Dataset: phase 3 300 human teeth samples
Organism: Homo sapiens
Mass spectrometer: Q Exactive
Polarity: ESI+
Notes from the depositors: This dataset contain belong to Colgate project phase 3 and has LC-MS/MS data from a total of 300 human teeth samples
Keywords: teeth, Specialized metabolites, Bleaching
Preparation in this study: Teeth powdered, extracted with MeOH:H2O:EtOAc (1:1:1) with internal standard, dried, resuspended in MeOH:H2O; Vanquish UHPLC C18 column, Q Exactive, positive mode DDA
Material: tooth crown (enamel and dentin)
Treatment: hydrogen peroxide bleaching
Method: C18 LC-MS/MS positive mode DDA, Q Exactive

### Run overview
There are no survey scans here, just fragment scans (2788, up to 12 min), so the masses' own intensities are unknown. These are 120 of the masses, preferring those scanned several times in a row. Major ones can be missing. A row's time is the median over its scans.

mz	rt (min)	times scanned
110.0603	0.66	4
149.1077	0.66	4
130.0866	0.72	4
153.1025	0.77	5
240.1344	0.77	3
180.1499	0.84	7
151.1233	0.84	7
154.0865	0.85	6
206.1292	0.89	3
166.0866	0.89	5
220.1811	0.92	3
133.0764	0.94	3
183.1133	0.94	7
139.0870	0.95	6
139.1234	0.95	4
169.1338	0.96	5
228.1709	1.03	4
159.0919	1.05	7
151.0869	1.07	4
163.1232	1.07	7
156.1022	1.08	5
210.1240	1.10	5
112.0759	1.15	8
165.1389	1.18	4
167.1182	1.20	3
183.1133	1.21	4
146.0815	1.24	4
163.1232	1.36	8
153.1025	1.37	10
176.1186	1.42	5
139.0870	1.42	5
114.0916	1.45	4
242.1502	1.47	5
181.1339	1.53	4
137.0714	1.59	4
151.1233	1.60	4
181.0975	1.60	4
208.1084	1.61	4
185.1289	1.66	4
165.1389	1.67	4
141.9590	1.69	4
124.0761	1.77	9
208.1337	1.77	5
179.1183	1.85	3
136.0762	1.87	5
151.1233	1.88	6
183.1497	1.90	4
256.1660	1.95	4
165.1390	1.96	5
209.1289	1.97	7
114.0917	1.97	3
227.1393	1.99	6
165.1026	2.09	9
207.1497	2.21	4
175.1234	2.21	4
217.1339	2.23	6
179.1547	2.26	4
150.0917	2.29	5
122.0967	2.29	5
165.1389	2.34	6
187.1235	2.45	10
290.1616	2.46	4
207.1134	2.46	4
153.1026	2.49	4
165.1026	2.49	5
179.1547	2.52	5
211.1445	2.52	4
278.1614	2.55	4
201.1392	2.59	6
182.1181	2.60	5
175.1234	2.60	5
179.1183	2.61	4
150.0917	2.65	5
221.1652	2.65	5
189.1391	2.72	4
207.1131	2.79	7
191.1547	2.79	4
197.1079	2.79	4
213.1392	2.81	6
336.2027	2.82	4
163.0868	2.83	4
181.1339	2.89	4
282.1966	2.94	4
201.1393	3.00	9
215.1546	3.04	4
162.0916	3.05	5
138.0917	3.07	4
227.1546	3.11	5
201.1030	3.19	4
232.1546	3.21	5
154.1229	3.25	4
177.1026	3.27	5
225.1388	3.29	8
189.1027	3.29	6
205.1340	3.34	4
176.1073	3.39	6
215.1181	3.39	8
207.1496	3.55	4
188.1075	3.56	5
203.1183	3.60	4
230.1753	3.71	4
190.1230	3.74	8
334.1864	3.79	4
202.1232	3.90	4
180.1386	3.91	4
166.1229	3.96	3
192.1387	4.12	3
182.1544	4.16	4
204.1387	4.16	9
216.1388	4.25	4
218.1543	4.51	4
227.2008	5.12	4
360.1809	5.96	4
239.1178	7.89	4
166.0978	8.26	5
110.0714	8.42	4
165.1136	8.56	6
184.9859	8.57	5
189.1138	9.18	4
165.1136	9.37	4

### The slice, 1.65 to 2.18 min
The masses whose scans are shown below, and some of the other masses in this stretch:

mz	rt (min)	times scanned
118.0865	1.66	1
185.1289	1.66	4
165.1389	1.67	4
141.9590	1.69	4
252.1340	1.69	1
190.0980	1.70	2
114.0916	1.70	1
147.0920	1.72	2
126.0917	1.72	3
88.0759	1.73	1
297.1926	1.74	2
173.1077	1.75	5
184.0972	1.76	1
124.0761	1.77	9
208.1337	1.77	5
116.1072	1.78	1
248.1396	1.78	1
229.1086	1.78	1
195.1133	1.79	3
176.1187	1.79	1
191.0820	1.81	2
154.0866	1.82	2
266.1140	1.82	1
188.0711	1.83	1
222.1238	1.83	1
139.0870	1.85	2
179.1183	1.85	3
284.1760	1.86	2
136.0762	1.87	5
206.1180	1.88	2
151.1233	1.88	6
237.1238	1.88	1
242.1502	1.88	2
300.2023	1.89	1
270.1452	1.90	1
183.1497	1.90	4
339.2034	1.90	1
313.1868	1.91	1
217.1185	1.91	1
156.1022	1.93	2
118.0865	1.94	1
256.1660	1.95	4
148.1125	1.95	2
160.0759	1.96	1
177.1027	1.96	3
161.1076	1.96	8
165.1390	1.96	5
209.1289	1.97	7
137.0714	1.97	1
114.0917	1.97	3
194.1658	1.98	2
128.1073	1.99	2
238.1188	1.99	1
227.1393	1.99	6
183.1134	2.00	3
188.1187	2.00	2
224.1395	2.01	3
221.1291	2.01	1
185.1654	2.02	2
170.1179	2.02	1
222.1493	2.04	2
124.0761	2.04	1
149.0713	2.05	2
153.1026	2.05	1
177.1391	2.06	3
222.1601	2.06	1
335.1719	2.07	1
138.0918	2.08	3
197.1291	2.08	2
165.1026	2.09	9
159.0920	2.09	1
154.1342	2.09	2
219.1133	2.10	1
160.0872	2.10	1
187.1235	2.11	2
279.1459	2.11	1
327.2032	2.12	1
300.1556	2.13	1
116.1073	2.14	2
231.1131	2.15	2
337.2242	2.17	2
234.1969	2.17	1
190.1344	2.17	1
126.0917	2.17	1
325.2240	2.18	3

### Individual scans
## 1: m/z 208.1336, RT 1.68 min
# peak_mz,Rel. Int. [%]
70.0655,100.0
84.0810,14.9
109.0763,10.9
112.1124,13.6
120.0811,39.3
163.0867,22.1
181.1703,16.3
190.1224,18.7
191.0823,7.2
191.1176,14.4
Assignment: Ion formula C12H18NO2+; adduct and structure open. Estimated probability 0.99.

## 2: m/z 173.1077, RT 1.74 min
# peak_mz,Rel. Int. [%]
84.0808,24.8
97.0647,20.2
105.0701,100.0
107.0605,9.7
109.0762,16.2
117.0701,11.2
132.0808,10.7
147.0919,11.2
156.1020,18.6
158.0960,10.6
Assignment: Best ion formula, uncertain: C11H13N2+. Estimated probability 0.80.

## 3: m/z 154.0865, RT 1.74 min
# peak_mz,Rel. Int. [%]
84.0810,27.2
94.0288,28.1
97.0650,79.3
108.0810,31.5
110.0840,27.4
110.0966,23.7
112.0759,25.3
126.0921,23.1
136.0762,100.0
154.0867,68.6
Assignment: Ion formula C8H12NO2+; adduct and structure open. Estimated probability 1.00.

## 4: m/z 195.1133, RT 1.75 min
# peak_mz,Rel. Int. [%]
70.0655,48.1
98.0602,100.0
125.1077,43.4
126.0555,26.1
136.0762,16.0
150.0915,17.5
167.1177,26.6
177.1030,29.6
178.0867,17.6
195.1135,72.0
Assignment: Ion formula C10H15N2O2+; adduct and structure open. Estimated probability 0.98.

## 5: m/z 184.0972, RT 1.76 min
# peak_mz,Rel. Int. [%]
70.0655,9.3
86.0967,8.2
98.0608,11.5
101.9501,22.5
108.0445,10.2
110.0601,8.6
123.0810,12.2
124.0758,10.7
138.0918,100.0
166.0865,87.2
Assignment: Ion formula C9H14NO3+; adduct and structure open. Estimated probability 1.00.

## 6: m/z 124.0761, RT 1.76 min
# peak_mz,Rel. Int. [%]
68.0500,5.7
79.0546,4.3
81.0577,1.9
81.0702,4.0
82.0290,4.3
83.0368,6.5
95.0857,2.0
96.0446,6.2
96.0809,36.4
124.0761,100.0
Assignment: Ion formula C7H10NO+; adduct and structure open. Estimated probability 1.00.

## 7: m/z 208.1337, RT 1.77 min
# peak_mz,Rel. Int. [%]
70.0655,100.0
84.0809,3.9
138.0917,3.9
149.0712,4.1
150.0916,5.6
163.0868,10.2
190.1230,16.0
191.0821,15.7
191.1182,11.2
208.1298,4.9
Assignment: Ion formula C12H18NO2+; adduct and structure open. Estimated probability 0.99.

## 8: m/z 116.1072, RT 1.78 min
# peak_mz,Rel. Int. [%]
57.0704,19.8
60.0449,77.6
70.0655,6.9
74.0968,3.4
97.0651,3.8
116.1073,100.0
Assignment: Ion formula C6H14NO+; adduct and structure open. Estimated probability 1.00.

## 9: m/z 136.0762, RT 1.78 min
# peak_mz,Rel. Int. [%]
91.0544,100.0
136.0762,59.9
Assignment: Ion formula C8H10NO+; adduct and structure open. Estimated probability 1.00.

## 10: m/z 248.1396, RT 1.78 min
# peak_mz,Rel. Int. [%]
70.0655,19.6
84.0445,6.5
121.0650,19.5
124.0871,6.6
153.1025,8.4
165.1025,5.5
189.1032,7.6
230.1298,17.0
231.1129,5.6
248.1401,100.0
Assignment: Ion C13H18N3O2+, likely [M+H]+ of C13H17N3O2; structure open. Estimated probability 0.72.

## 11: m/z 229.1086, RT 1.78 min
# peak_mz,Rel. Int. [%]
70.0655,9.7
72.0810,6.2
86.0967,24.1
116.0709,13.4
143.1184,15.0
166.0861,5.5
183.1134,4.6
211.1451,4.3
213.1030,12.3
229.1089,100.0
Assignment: Fragments with one fitting formula: 86.0967 C5H12N+, 72.0810 C4H10N+, 70.0655 C4H8N+. Commonly read as 86.0967 (leucine or isoleucine immonium), 70.0655 (proline immonium), though other structures fit.

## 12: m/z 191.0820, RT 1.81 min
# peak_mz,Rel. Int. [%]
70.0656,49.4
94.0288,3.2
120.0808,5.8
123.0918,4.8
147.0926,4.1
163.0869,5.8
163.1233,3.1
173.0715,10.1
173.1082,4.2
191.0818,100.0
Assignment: Ion formula C10H11N2O2+; adduct and structure open. Estimated probability 0.96.

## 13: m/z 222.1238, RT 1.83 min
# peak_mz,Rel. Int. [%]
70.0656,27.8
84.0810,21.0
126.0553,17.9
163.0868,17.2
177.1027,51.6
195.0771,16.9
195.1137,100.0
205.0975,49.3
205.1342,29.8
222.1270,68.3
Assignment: Ion formula C11H16N3O2+; adduct and structure open. Estimated probability 0.93.

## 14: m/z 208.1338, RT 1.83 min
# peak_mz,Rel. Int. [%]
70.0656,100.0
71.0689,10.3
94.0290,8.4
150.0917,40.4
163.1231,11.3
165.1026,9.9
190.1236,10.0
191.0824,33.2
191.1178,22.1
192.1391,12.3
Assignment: Ion formula C12H18NO2+; adduct and structure open. Estimated probability 0.99.

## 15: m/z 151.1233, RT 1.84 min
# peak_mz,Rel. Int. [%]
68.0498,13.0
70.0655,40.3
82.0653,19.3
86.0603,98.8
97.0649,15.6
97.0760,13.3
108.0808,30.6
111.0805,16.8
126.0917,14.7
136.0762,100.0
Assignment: Best ion formula, uncertain: C9H15N2+. Some main peaks are unassigned, so the spectrum may be mixed.

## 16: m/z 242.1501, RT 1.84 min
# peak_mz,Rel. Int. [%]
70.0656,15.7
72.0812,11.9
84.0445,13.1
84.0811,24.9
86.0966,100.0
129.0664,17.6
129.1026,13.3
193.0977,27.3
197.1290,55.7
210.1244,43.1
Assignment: Best ion formula, uncertain: C11H20N3O3+. Estimated probability 0.80.

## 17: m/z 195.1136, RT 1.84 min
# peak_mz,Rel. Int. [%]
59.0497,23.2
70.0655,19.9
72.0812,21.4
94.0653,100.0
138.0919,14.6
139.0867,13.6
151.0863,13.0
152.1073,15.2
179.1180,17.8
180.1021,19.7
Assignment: Best ion formula, uncertain: C10H15N2O2+. Estimated probability 0.64.

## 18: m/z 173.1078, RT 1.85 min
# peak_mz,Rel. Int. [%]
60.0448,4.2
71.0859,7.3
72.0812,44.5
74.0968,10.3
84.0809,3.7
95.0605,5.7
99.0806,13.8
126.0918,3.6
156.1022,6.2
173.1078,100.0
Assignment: Best ion formula, uncertain: C11H13N2+.

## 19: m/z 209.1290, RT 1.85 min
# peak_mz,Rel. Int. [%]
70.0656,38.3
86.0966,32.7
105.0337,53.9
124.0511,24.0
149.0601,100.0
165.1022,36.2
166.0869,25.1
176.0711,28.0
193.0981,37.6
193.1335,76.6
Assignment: Ion formula C11H17N2O2+; adduct and structure open. This scan alone may not settle the call. Estimated probability 0.93.

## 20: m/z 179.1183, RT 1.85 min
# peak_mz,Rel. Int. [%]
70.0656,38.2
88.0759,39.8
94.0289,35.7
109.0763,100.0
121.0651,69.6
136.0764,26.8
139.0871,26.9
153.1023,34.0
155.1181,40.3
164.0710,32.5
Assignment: Best ion formula, uncertain: C10H15N2O+. Estimated probability 0.88.

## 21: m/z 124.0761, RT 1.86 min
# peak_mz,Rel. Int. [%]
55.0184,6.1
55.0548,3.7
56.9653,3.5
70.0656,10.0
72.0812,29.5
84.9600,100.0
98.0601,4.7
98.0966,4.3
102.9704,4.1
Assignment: Best ion formula, uncertain: C7H10NO+. This scan alone may not settle the call. Some main peaks are unassigned, so the spectrum may be mixed.

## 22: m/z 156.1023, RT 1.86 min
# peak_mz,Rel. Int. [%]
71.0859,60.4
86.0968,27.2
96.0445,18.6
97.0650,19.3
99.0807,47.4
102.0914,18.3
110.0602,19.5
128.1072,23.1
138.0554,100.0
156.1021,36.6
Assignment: Ion C8H14NO2+, likely [M+H]+ of C8H13NO2; structure open. Estimated probability 0.86.

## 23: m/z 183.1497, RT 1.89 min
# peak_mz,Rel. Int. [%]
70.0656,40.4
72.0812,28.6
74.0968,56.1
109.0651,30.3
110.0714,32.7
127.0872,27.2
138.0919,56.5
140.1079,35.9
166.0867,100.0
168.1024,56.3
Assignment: Best ion formula, uncertain: C10H19N2O+. This scan alone may not settle the call. Estimated probability 0.86.

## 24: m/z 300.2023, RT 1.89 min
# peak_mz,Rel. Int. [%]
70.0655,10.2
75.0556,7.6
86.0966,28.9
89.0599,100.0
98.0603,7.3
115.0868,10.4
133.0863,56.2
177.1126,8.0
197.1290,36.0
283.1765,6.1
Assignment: Ion formula C12H30NO7+; adduct and structure open. Estimated probability 1.00.

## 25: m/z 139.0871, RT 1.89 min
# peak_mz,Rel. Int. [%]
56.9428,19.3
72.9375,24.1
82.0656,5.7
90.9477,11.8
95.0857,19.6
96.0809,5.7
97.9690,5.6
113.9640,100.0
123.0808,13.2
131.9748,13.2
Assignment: Best ion formula, uncertain: C7H11N2O+. This scan alone may not settle the call. Some main peaks are unassigned, so the spectrum may be mixed.

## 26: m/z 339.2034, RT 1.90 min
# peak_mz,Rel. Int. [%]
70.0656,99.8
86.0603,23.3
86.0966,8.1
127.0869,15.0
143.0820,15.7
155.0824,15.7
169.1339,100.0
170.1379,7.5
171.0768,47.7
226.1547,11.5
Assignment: Ion C16H27N4O4+, likely [M+H]+ of C16H26N4O4; structure open. Estimated probability 0.99.

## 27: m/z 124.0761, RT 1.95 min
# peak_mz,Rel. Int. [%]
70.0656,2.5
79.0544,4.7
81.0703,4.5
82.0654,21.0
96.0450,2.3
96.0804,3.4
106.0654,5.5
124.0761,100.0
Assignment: Ion formula C7H10NO+; adduct and structure open. Estimated probability 1.00.

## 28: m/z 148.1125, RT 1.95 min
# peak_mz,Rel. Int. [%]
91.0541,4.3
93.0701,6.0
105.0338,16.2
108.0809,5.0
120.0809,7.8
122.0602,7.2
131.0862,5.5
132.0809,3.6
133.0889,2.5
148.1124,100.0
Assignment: Ion formula C10H14N+; adduct and structure open. Estimated probability 0.93.

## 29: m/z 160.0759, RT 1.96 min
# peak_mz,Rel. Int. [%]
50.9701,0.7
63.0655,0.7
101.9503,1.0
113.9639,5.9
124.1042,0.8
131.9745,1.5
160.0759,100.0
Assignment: Best ion formula, uncertain: C10H10NO+.

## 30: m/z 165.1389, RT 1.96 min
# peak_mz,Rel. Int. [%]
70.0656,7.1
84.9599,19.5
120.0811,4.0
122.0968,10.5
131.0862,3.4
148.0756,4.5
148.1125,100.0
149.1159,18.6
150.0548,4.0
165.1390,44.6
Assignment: Ion formula C10H17N2+; adduct and structure open. Estimated probability 1.00.

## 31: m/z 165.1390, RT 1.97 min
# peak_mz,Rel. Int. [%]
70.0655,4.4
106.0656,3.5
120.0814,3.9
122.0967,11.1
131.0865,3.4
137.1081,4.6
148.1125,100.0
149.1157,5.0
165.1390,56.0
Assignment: Ion formula C10H17N2+; adduct and structure open. Estimated probability 1.00.

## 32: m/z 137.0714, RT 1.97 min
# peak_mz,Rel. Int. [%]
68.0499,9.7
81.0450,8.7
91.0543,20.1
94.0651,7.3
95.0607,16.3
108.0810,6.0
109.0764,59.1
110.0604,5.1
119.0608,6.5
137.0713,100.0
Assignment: Ion formula C7H9N2O+; adduct and structure open. Estimated probability 1.00.

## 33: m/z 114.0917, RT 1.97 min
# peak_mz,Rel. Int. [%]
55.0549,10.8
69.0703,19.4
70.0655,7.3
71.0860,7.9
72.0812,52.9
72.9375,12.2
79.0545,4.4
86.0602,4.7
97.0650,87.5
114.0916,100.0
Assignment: Ion formula C6H12NO+; adduct and structure open. Estimated probability 1.00.

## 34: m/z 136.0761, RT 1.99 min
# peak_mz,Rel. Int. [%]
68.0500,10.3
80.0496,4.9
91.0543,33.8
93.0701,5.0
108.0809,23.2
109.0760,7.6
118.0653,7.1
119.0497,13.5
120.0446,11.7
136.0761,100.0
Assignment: Ion formula C8H10NO+; adduct and structure open. Estimated probability 1.00.

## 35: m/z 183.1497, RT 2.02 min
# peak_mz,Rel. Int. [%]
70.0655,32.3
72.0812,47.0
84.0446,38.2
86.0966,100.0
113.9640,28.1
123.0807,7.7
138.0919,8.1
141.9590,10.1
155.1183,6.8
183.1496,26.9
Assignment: Best ion formula, uncertain: C10H19N2O+. Estimated probability 0.87.

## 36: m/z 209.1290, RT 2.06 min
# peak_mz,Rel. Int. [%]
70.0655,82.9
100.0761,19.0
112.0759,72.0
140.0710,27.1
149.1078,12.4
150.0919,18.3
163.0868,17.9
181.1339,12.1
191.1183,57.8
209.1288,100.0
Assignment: Ion formula C11H17N2O2+; adduct and structure open. Estimated probability 0.97.

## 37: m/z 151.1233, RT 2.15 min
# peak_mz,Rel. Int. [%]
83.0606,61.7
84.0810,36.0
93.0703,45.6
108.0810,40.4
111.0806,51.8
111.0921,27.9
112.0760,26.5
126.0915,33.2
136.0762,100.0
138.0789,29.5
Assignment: Ion formula C9H15N2+; adduct and structure open. This scan alone may not settle the call. Some main peaks are unassigned, so the spectrum may be mixed.

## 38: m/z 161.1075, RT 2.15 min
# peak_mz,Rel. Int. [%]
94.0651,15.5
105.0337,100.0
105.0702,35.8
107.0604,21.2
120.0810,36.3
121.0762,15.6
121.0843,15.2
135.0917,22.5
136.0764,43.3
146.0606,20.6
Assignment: Best ion formula, uncertain: C10H13N2+. Estimated probability 0.51.

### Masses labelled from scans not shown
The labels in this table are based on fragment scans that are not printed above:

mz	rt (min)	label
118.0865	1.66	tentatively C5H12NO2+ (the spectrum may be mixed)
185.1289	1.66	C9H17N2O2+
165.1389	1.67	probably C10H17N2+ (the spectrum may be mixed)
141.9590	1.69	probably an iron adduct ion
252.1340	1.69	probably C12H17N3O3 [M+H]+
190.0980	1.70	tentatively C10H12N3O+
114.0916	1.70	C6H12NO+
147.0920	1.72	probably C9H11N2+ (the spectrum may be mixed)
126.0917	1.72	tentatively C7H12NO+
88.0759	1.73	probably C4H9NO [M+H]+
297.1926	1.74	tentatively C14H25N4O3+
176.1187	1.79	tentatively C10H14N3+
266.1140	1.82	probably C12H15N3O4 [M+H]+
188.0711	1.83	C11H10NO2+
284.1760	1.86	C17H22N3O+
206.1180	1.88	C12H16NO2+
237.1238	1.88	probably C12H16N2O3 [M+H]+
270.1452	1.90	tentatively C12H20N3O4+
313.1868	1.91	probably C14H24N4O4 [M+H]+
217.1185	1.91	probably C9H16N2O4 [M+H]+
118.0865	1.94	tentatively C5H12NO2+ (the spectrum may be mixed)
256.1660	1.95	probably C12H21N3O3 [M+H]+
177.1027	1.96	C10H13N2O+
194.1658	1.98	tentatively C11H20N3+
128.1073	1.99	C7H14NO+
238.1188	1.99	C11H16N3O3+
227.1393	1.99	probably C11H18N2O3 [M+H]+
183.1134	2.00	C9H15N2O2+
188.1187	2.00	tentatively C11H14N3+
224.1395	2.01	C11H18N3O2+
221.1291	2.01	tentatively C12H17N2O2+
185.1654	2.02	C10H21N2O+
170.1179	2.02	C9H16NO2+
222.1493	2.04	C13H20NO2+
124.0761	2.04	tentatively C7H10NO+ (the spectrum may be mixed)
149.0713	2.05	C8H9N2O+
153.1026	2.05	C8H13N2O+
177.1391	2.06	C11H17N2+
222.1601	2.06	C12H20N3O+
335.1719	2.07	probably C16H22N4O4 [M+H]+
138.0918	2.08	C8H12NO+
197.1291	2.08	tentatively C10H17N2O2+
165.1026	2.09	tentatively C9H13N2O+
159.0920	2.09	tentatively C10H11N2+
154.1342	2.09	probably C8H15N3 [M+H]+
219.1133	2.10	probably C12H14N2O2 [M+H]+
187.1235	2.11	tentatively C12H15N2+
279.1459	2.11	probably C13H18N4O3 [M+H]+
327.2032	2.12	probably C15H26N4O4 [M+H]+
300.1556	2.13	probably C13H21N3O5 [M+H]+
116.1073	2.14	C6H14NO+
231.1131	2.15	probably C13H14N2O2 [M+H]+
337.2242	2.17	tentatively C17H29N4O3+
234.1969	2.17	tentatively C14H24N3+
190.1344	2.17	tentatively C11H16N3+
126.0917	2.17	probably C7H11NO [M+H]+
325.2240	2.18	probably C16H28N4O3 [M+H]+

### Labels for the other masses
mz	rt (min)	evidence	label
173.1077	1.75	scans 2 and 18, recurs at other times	tentatively C11H13N2+ (perhaps background, or a peak's tail)
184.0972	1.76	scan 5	C9H14NO3+
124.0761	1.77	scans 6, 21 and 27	C7H10NO+
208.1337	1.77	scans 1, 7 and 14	C12H18NO2+
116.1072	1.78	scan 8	C6H14NO+
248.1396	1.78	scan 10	probably C13H17N3O2 [M+H]+
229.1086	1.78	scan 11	unlabelled
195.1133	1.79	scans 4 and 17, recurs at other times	C10H15N2O2+ (perhaps background, or a peak's tail)
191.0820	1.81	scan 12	C10H11N2O2+
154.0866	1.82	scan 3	C8H12NO2+
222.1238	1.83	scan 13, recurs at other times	C11H16N3O2+ (perhaps background, or a peak's tail)
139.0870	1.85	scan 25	tentatively C7H11N2O+ (the spectrum may be mixed)
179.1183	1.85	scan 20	tentatively C10H15N2O+
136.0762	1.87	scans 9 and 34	C8H10NO+
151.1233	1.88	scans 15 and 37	tentatively C9H15N2+ (the spectrum may be mixed)
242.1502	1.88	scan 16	tentatively C11H20N3O3+
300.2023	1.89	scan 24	C12H30NO7+
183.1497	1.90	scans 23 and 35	tentatively C10H19N2O+
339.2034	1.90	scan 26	probably C16H26N4O4 [M+H]+
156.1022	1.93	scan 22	probably C8H13NO2 [M+H]+
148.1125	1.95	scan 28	C10H14N+
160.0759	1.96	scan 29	tentatively C10H10NO+
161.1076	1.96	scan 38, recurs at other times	tentatively C10H13N2+ (perhaps background, or a peak's tail)
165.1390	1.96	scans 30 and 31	C10H17N2+
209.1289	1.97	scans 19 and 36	probably C11H17N2O2+
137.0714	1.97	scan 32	C7H9N2O+
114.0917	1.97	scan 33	C6H12NO+
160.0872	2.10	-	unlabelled